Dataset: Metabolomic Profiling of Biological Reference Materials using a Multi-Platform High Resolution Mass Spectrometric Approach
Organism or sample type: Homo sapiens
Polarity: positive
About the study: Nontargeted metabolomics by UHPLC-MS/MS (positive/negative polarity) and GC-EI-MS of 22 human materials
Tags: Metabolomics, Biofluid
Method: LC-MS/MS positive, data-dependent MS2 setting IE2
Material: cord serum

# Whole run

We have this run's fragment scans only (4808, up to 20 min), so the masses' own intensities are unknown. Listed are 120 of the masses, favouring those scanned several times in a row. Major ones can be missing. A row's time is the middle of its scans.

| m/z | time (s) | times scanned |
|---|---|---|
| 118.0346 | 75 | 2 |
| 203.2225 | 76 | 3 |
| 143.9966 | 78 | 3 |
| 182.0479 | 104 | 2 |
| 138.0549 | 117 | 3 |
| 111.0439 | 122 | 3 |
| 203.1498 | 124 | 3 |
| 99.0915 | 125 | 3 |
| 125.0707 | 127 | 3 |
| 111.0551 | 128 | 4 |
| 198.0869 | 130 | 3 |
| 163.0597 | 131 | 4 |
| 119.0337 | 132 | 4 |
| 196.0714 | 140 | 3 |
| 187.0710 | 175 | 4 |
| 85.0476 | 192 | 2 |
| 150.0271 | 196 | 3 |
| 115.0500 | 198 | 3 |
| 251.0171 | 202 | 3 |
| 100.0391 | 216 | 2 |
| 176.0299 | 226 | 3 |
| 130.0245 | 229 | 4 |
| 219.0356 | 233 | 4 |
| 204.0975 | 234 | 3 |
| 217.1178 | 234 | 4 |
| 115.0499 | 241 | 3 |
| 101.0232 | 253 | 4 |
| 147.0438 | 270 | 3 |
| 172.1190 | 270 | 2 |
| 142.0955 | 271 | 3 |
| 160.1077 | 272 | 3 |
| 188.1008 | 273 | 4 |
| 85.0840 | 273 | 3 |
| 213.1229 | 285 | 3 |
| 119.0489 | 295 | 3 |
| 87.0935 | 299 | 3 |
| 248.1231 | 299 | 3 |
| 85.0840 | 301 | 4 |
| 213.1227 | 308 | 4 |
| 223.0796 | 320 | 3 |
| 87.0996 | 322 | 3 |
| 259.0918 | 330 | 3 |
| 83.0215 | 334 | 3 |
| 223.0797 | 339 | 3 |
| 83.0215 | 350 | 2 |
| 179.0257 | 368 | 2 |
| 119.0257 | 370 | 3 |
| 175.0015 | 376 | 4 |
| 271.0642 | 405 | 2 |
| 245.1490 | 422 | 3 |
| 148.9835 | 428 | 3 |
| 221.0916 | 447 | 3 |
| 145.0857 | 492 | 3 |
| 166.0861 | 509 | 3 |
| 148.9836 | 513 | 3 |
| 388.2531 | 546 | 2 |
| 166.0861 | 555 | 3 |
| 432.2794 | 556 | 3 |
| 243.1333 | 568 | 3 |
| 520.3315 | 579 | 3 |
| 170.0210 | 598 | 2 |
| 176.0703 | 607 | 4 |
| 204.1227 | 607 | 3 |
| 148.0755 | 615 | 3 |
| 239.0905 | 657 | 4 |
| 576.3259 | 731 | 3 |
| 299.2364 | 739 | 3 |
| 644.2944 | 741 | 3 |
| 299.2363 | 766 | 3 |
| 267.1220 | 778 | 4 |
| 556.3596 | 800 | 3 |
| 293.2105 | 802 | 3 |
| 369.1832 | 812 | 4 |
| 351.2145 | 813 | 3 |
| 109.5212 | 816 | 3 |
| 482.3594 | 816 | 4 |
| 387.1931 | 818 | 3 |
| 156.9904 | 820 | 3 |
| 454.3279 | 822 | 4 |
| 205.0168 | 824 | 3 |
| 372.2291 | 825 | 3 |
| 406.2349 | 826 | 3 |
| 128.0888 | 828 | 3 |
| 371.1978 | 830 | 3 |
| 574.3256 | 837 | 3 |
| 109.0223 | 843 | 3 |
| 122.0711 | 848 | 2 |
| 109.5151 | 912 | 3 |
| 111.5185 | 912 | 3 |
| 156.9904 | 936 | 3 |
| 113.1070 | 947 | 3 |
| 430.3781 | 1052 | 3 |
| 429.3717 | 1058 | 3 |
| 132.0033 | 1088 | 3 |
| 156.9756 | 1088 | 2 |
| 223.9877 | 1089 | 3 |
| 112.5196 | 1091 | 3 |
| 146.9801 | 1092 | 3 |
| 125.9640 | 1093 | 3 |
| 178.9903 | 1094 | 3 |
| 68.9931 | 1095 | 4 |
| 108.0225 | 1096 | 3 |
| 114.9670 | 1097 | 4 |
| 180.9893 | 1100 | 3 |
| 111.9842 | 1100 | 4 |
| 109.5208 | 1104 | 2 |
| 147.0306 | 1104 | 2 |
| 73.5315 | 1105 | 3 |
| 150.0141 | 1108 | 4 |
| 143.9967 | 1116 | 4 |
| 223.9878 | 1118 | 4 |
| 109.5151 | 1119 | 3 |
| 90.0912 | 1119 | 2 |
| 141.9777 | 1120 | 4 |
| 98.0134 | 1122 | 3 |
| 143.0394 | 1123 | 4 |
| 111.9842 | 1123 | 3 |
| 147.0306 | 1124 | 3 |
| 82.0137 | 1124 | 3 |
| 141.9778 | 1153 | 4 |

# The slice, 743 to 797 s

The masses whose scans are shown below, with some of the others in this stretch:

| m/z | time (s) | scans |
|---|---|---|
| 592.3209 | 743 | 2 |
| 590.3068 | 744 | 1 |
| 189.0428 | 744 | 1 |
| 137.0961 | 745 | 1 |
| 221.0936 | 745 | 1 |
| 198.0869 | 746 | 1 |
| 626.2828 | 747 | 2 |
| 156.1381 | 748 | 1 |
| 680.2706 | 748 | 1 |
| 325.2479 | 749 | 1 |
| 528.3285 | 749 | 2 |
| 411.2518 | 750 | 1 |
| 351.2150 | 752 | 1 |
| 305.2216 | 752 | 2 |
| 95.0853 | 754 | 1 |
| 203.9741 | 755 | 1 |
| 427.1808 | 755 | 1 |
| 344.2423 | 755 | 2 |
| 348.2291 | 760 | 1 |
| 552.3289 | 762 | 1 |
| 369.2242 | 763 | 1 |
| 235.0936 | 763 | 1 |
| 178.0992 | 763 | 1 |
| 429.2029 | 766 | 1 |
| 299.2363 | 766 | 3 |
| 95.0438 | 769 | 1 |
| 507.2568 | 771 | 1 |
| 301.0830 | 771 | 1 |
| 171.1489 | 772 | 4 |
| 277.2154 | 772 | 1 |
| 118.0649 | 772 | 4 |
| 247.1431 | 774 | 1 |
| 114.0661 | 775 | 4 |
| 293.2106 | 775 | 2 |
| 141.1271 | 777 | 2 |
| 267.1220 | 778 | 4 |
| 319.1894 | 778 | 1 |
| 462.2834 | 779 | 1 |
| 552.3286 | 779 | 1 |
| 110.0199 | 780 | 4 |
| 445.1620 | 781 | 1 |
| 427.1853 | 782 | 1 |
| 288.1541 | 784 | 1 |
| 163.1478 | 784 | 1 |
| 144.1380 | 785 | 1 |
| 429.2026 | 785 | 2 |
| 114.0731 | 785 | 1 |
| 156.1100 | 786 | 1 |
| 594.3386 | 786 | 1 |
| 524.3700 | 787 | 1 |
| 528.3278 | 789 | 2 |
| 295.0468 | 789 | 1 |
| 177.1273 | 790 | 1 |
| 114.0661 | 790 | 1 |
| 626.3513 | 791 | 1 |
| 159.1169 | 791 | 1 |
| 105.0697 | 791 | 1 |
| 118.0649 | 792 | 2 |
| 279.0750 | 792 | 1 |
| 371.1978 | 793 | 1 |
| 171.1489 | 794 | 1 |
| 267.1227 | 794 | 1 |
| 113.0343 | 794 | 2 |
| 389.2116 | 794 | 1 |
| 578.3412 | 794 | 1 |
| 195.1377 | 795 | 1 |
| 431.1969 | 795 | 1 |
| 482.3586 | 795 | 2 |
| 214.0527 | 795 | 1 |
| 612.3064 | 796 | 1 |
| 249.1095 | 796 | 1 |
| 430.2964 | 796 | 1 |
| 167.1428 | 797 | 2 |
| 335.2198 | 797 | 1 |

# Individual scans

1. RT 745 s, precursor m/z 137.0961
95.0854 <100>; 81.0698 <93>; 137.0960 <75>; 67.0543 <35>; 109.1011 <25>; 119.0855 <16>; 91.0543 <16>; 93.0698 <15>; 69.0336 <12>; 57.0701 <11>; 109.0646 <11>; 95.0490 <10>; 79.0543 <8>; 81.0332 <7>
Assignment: The ion is C9H13O+. (p = 1.00).
Structure candidates for C9H12O [M+H]+, most likely first: 4-Ethyl-2-methylphenol, CCc1ccc(O)c(C)c1: 0.05 | 2-Ethyl-6-methylphenol, CCc1cccc(C)c1O: 0.04 | Cc1ccc(C(C)O)cc1: 0.04 | 2-Ethyl-4-methylphenol, CCc1cc(C)ccc1O: 0.03 | other: 0.84
Peak assignments: 137.0960 = C9H13O+ precursor | 119.0855 = C9H11+ | 109.1011 = C8H13+ | 109.0646 = C7H9O+ | 95.0854 = C7H11+ | 95.0490 = C6H7O+ | 93.0698 = C7H9+ | 91.0543 = C7H7+ | 81.0698 = C6H9+ | 81.0332 = C5H5O+ | 79.0543 = C6H7+ | 69.0336 = C4H5O+ | 67.0543 = C5H7+ | 57.0701 = C4H9+

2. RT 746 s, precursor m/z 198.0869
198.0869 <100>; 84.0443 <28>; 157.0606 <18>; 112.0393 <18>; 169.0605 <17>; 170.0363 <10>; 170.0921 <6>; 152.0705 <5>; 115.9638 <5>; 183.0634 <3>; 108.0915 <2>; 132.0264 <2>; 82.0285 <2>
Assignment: The ion is C8H12N3O3+. (p = 0.96).
Peak assignments: 198.0869 = C8H12N3O3+ precursor | 170.0921 = C7H12N3O2+ | 169.0605 = C7H9N2O3+ | 157.0606 = C6H9N2O3+ | 112.0393 = C5H6NO2+ | 84.0443 = C4H6NO+ | 82.0285 = C4H4NO+

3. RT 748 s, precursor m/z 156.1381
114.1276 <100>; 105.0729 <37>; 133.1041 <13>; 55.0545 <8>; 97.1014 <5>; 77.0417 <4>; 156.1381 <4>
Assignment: Ion formula probably C9H18NO+. (p = 0.84).
Structure candidates for C9H17NO [M+H]+, most likely first: C=CCCCCCNC(C)=O (in silico): 0.16 | other: 0.84
Peak assignments: 156.1381 = C9H18NO+ precursor | 114.1276 = C7H16N+ | 97.1014 = C7H13+ | 55.0545 = C4H7+

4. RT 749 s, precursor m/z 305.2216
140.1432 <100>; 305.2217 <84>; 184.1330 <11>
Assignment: Ion C18H29N2O2+, likely [M+H]+ of C18H28N2O2; structure open. (p = 0.94). Likely class: Carboxylic acids and derivatives.
Structure candidates for C18H28N2O2 [M+H]+, most likely first: CCCCN1CCCCC1C(=O)Nc1c(C)cc(O)cc1C: 0.22 | CCCC[N+]1([O-])CCCCC1C(=O)Nc1c(C)cccc1C: 0.03 | other: 0.75
Peak assignments: 305.2217 = C18H29N2O2+ precursor | 184.1330 = C10H18NO2+ | 140.1432 = C9H18N+

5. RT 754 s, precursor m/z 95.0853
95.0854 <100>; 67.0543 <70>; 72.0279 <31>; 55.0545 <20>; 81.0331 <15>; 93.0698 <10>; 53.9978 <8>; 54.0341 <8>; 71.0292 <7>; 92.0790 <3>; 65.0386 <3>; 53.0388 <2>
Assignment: Ion formula probably C7H11+. (p = 0.90).
Peak assignments: 95.0854 = C7H11+ precursor | 67.0543 = C5H7+ | 55.0545 = C4H7+

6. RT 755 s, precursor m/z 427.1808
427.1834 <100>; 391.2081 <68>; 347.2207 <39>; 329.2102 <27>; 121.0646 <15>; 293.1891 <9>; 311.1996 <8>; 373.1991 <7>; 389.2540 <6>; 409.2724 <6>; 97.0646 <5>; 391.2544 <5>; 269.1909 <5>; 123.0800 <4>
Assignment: Fragments with one fitting formula: 123.0800 C8H11O+, 121.0646 C8H9O+, 97.0646 C6H9O+.

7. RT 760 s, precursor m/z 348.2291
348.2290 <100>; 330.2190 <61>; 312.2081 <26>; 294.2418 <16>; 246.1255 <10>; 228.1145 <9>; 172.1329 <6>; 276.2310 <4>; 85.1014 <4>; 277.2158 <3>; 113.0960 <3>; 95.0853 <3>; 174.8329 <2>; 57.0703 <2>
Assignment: Mass differences fit H2O to 330.2190, 2 H2O to 312.2081. Fragments with one fitting formula: 172.1329 C9H18NO2+, 85.1014 C6H13+. Tentative formulas, best first: C17H35NO4P+, score 0.19.

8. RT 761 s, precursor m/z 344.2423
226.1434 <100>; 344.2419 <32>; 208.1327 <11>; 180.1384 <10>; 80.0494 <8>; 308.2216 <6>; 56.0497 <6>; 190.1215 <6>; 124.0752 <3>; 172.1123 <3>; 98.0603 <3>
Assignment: Likely the lipid CAR 11:1;O (C18H33NO5, [M+H]+). This scan alone may not settle the call. (p = 0.80).
Peak assignments: 344.2419 = C18H34NO5+ precursor | 308.2216 = C18H30NO3+ | 226.1434 = C12H20NO3+ | 180.1384 = C11H18NO+ | 80.0494 = C5H6N+ | 56.0497 = C3H6N+

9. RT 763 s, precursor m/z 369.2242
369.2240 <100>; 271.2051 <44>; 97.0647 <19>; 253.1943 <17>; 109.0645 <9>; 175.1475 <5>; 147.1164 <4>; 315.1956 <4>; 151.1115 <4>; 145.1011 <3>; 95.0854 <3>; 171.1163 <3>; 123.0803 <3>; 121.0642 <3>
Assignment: Fragments with one fitting formula: 171.1163 C13H15+, 151.1115 C10H15O+, 147.1164 C11H15+, 145.1011 C11H13+, 123.0803 C8H11O+, 109.0645 C7H9O+, 97.0647 C6H9O+, 95.0854 C7H11+. Tentative formulas, best first: C24H33OS+, score 0.27.

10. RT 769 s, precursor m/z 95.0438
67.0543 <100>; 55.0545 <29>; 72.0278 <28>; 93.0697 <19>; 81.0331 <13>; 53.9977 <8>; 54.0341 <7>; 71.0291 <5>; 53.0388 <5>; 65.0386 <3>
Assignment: No annotation.

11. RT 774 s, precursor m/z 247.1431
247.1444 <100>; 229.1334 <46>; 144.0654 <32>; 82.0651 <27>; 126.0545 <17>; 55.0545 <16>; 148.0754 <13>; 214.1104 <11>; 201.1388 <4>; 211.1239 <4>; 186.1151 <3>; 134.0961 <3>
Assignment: The ion is C14H19N2O2+. (p = 0.98). Likely class: Benzene and substituted derivatives.
Peak assignments: 247.1444 = C14H19N2O2+ precursor | 229.1334 = C14H17N2O+ | 214.1104 = C13H14N2O+• | 201.1388 = C13H17N2+ | 148.0754 = C9H10NO+ | 134.0961 = C9H12N+ | 126.0545 = C6H8NO2+ | 82.0651 = C5H8N+ | 55.0545 = C4H7+

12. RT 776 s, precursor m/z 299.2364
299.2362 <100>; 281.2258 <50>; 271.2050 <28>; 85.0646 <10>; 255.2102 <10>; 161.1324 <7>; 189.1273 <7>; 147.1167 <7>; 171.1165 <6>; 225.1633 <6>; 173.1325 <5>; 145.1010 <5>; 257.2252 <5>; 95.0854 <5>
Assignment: The ion is C21H31O+. (p = 1.00). Likely class: Steroids and steroid derivatives.
Peak assignments: 299.2362 = C21H31O+ precursor | 281.2258 = C21H29+ | 271.2050 = C19H27O+ | 257.2252 = C19H29+ | 255.2102 = C19H27+ | 225.1633 = C17H21+ | 189.1273 = C13H17O+ | 173.1325 = C13H17+ | 171.1165 = C13H15+ | 161.1324 = C12H17+ | 147.1167 = C11H15+ | 145.1010 = C11H13+ | 95.0854 = C7H11+ | 85.0646 = C5H9O+

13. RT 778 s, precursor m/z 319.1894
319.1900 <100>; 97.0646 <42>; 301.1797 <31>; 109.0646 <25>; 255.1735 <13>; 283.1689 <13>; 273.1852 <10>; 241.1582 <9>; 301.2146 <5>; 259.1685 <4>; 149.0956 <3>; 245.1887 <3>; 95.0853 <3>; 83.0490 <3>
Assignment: The ion is C19H27O4+. (p = 1.00).
Peak assignments: 319.1900 = C19H27O4+ precursor | 301.1797 = C19H25O3+ | 283.1689 = C19H23O2+ | 273.1852 = C18H25O2+ | 259.1685 = C17H23O2+ | 255.1735 = C18H23O+ | 245.1887 = C17H25O+ | 241.1582 = C17H21O+ | 149.0956 = C10H13O+ | 109.0646 = C7H9O+ | 97.0646 = C6H9O+ | 95.0853 = C7H11+ | 83.0490 = C5H7O+

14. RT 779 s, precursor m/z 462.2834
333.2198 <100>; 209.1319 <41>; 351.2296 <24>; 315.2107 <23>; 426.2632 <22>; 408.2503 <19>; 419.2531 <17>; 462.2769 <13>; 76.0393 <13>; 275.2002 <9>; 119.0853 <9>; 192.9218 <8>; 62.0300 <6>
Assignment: Ion C26H40NO6+, likely [M+H]+ of C26H39NO6; structure open. (p = 0.77). Likely class: Steroids and steroid derivatives. This scan alone may not settle the call.
Peak assignments: 426.2632 = C26H36NO4+ | 408.2503 = C23H36O6+• | 333.2198 = C24H29O+ | 315.2107 = C24H27+ | 275.2002 = C18H27O2+ | 209.1319 = C16H17+ | 119.0853 = C9H11+ | 76.0393 = C2H6NO2+

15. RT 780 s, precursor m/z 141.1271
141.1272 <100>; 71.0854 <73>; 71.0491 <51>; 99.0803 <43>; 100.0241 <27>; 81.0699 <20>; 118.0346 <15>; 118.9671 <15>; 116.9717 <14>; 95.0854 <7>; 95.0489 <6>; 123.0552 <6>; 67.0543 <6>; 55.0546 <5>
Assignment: Ion C9H17O+, likely [M+H]+ of C9H16O; structure open. (p = 0.72).
Peak assignments: 141.1272 = C9H17O+ precursor | 99.0803 = C6H11O+ | 95.0854 = C7H11+ | 81.0699 = C6H9+ | 71.0854 = C5H11+ | 71.0491 = C4H7O+ | 67.0543 = C5H7+ | 55.0546 = C4H7+

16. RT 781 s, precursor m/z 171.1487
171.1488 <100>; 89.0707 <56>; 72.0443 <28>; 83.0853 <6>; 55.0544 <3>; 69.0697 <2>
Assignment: Ion C9H19N2O+, likely [M+H]+ of C9H18N2O; structure open. (p = 0.90).
Structure candidates for C9H18N2O [M+H]+, most likely first: 3-Cyclohexyl-1,1-dimethylurea, CN(C)C(=O)NC1CCCCC1: 0.28 | other: 0.72
Peak assignments: 171.1488 = C9H19N2O+ precursor | 89.0707 = C3H9N2O+ | 83.0853 = C6H11+ | 72.0443 = C3H6NO+ | 55.0544 = C4H7+

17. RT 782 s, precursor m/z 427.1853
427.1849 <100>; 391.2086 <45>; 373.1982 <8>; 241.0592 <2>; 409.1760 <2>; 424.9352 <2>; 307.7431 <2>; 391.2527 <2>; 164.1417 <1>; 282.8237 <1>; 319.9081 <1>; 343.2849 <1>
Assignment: Ion formula probably C20H33ClNaO6+. (p = 0.73).
Peak assignments: 427.1849 = C20H33ClNaO6+ precursor | 409.1760 = C20H31ClNaO5+ | 391.2086 = C20H32NaO6+ | 241.0592 = C10H15ClNaO3+

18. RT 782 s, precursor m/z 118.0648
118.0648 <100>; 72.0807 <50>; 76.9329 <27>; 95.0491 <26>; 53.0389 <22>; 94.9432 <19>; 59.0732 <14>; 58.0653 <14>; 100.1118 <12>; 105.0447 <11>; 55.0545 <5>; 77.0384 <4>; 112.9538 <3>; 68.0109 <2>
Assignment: The ion is C8H8N+.

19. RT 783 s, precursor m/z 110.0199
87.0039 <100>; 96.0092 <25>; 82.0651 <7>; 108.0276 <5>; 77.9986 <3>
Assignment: Likely inorganic or metal-containing ion. (p = 0.92)

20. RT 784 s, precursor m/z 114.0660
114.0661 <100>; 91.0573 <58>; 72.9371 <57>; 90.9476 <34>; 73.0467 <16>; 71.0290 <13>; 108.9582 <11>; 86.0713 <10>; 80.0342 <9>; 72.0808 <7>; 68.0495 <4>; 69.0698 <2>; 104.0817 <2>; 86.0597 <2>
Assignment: Ion formula probably C4H8N3O+. The call may need more than this one scan. Much of the strong signal is not assigned to this ion.

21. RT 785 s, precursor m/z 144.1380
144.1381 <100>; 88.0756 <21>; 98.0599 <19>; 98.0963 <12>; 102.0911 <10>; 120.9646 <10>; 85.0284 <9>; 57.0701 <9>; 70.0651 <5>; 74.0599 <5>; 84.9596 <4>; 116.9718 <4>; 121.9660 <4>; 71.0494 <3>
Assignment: Ion C8H18NO+, likely [M+H]+ of C8H17NO; structure open. (p = 0.98).
Structure candidates for C8H17NO [M+H]+, most likely first: Octanamide, CCCCCCCC(N)=O: 0.49 | other: 0.51
Peak assignments: 144.1381 = C8H18NO+ precursor | 102.0911 = C5H12NO+ | 98.0963 = C6H12N+ | 88.0756 = C4H10NO+ | 74.0599 = C3H8NO+ | 71.0494 = C4H7O+ | 70.0651 = C4H8N+ | 57.0701 = C4H9+

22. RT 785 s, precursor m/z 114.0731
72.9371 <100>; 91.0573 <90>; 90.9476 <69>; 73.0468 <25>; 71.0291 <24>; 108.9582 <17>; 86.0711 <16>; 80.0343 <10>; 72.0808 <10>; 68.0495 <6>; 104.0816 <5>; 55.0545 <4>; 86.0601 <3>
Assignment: Unassigned.

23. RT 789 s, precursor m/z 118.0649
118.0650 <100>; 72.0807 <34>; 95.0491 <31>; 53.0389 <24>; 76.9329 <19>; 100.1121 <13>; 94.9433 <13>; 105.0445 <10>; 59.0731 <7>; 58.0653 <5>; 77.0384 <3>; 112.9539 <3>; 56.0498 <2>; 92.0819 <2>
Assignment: The ion is C8H8N+.

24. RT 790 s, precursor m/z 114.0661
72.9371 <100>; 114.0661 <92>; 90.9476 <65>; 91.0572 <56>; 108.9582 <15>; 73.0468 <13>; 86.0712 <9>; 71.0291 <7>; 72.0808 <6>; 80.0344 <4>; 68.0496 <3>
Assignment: Ion formula probably C4H8N3O+. The call may need more than this one scan. Much of the strong signal is not assigned to this ion.

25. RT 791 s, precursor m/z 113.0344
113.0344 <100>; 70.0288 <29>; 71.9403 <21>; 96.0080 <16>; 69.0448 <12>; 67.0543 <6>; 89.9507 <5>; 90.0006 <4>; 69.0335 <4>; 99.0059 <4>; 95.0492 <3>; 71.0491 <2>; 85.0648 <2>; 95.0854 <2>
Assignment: Likely Uracil, O=c1cc[nH]c(=O)[nH]1 (C4H4N2O2, [M+H]+). (p = 0.83).
Structure candidates for C4H4N2O2 [M+H]+, most likely first: Uracil, O=c1cc[nH]c(=O)[nH]1: 0.83 | other: 0.17
Peak assignments: 113.0344 = C4H5N2O2+ precursor | 96.0080 = C4H2NO2+ | 70.0288 = C3H4NO+ | 69.0448 = C3H5N2+

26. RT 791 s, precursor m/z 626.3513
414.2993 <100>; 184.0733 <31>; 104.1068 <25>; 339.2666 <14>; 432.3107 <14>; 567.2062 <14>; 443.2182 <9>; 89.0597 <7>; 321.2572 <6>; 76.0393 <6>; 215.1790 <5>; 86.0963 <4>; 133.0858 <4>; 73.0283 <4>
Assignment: Fragments with one fitting formula: 104.1068 C5H14NO+, 89.0597 C4H9O2+, 76.0393 C2H6NO2+. Tentative formulas, best first: C32H52NO11+, score 0.39.

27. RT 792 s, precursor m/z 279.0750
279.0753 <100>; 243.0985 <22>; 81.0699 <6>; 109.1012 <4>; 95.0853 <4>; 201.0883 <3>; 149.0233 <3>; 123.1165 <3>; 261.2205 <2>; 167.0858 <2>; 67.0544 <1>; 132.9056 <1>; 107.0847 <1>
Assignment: Ion C13H17ClNaO3+, likely [M+Na]+ of C13H17ClO3; structure open. (p = 0.90).
Peak assignments: 279.0753 = C13H17ClNaO3+ precursor | 243.0985 = C13H16NaO3+ | 201.0883 = C11H14NaO2+ | 167.0858 = C13H11+ | 123.1165 = C9H15+ | 109.1012 = C8H13+ | 107.0847 = C8H11+ | 95.0853 = C7H11+ | 81.0699 = C6H9+ | 67.0544 = C5H7+

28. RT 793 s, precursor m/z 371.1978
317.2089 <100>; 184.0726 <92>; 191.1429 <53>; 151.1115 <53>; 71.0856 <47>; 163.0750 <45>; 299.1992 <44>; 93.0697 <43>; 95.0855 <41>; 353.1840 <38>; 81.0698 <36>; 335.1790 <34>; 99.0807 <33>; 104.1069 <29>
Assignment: Fragments with one fitting formula: 151.1115 C10H15O+, 104.1069 C5H14NO+, 99.0807 C6H11O+, 95.0855 C7H11+, 93.0697 C7H9+, 81.0698 C6H9+, 71.0856 C5H11+.

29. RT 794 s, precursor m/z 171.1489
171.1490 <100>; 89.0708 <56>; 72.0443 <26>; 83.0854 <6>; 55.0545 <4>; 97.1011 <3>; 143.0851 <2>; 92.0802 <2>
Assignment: Ion C9H19N2O+, likely [M+H]+ of C9H18N2O; structure open. (p = 0.89).
Structure candidates for C9H18N2O [M+H]+, most likely first: 3-Cyclohexyl-1,1-dimethylurea, CN(C)C(=O)NC1CCCCC1: 0.28 | other: 0.72
Peak assignments: 171.1490 = C9H19N2O+ precursor | 97.1011 = C7H13+ | 89.0708 = C3H9N2O+ | 83.0854 = C6H11+ | 72.0443 = C3H6NO+ | 55.0545 = C4H7+

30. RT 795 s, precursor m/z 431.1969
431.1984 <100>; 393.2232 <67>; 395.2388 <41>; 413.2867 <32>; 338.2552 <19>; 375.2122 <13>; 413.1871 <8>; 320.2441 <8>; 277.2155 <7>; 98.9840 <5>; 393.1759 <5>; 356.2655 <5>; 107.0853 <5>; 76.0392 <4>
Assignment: Mass differences fit H2O to 413.1871. Fragments with one fitting formula: 107.0853 C8H11+, 76.0392 C2H6NO2+.

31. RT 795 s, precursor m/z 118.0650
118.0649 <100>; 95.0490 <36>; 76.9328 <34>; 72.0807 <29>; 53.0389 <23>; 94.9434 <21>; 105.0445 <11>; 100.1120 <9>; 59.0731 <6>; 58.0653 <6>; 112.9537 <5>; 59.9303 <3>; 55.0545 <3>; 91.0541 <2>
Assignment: The ion is C8H8N+.

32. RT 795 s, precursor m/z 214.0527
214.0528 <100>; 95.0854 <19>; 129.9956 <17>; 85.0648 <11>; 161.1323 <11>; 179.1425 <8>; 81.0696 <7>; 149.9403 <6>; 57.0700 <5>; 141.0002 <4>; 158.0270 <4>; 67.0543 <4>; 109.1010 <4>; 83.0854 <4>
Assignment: Tentative formulas, best first: C9H12NO3S+, score 0.74. If right, neutral C9H11NO3S, [M+H]+. Under C9H12NO3S+: assigned product ions: 158.0270 C6H8NO2S+, 141.0002 C6H5O2S+, 129.9956 C4H4NO2S+, 95.0854 C7H11+, 85.0648 C5H9O+, 83.0854 C6H11+, 81.0696 C6H9+, 67.0543 C5H7+, 57.0700 C4H9+.

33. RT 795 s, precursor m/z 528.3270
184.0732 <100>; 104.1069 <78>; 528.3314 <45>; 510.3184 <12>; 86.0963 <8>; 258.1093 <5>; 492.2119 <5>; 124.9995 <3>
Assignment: Tentatively the lipid LPC 16:0;O2 (C24H50NO9P, [M+H]+). (p = 0.87).
Peak assignments: 528.3314 = C24H51NO9P+ precursor | 510.3184 = C24H49NO8P+ | 258.1093 = C8H21NO6P+ | 184.0732 = C5H15NO4P+ | 104.1069 = C5H14NO+ | 86.0963 = C5H12N+

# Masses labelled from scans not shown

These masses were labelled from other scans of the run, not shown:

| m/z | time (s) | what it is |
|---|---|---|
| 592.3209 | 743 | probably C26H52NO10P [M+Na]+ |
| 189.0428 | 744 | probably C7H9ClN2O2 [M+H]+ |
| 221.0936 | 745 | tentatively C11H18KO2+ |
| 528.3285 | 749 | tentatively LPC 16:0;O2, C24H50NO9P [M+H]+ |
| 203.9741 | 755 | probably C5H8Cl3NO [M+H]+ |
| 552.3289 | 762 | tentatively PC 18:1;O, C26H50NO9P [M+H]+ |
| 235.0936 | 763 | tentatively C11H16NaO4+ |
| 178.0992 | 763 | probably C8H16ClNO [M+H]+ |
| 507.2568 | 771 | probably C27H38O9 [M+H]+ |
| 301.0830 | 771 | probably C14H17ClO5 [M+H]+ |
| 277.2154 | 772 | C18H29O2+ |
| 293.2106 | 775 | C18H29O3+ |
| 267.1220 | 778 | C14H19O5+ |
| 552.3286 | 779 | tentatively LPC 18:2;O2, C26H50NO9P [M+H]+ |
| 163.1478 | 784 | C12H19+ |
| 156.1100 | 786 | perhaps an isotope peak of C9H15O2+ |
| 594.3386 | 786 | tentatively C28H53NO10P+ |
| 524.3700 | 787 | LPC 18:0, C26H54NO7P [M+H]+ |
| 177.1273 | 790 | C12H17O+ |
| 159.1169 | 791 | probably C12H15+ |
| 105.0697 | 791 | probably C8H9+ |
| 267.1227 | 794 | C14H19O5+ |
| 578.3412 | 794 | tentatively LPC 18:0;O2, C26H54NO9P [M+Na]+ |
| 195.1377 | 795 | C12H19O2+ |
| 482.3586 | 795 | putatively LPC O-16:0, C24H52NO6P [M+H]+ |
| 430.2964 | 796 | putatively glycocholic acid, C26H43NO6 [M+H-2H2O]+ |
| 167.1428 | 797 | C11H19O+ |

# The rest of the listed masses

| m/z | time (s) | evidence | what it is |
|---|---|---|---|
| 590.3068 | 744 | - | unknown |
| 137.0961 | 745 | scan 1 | C9H13O+ |
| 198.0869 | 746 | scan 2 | C8H12N3O3+ |
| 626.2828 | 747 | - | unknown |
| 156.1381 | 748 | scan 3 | tentatively C9H18NO+ |
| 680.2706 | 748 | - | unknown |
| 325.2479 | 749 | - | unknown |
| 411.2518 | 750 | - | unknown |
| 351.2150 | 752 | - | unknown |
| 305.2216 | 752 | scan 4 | probably C18H28N2O2 [M+H]+ |
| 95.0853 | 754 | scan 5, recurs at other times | tentatively C7H11+ (perhaps background, or a peak's tail) |
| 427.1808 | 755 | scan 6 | unknown |
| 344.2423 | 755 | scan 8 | likely CAR 11:1;O, C18H33NO5 [M+H]+ |
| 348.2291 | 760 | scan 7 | unknown |
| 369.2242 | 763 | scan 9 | unknown |
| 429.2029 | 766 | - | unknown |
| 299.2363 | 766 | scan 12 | C21H31O+ |
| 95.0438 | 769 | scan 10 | unknown |
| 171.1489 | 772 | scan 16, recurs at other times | probably C9H18N2O [M+H]+ (perhaps background, or a peak's tail) |
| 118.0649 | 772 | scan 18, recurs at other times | probably C8H8N+ (perhaps background, or a peak's tail) |
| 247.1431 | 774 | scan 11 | C14H19N2O2+ |
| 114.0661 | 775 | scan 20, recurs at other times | tentatively C4H8N3O+ (the spectrum may be mixed) (perhaps background, or a peak's tail) |
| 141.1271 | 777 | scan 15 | probably C9H16O [M+H]+ |
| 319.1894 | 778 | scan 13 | C19H27O4+ |
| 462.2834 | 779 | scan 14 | probably C26H39NO6 [M+H]+ |
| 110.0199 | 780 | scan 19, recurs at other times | probably an inorganic or metal-containing ion (perhaps background, or a peak's tail) |
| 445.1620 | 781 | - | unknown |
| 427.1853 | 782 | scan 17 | tentatively C20H33ClNaO6+ |
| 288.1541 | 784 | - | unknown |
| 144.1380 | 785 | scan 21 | probably C8H17NO [M+H]+ |
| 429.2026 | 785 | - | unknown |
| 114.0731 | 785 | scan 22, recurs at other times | unknown (perhaps background, or a peak's tail) |
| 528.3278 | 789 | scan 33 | tentatively LPC 16:0;O2, C24H50NO9P [M+H]+ |
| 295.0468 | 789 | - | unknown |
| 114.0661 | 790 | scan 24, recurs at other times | tentatively C4H8N3O+ (the spectrum may be mixed) (perhaps background, or a peak's tail) |
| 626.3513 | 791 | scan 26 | unknown |
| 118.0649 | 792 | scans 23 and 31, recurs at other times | probably C8H8N+ (perhaps background, or a peak's tail) |
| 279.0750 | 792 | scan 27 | probably C13H17ClO3 [M+Na]+ |
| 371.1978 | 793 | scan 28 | unknown |
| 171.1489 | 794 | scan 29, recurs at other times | probably C9H18N2O [M+H]+ (perhaps background, or a peak's tail) |
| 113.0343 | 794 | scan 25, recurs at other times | likely Uracil, C4H4N2O2 [M+H]+ (perhaps background, or a peak's tail) |
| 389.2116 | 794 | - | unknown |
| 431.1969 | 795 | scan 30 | unknown |
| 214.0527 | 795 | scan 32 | unknown |
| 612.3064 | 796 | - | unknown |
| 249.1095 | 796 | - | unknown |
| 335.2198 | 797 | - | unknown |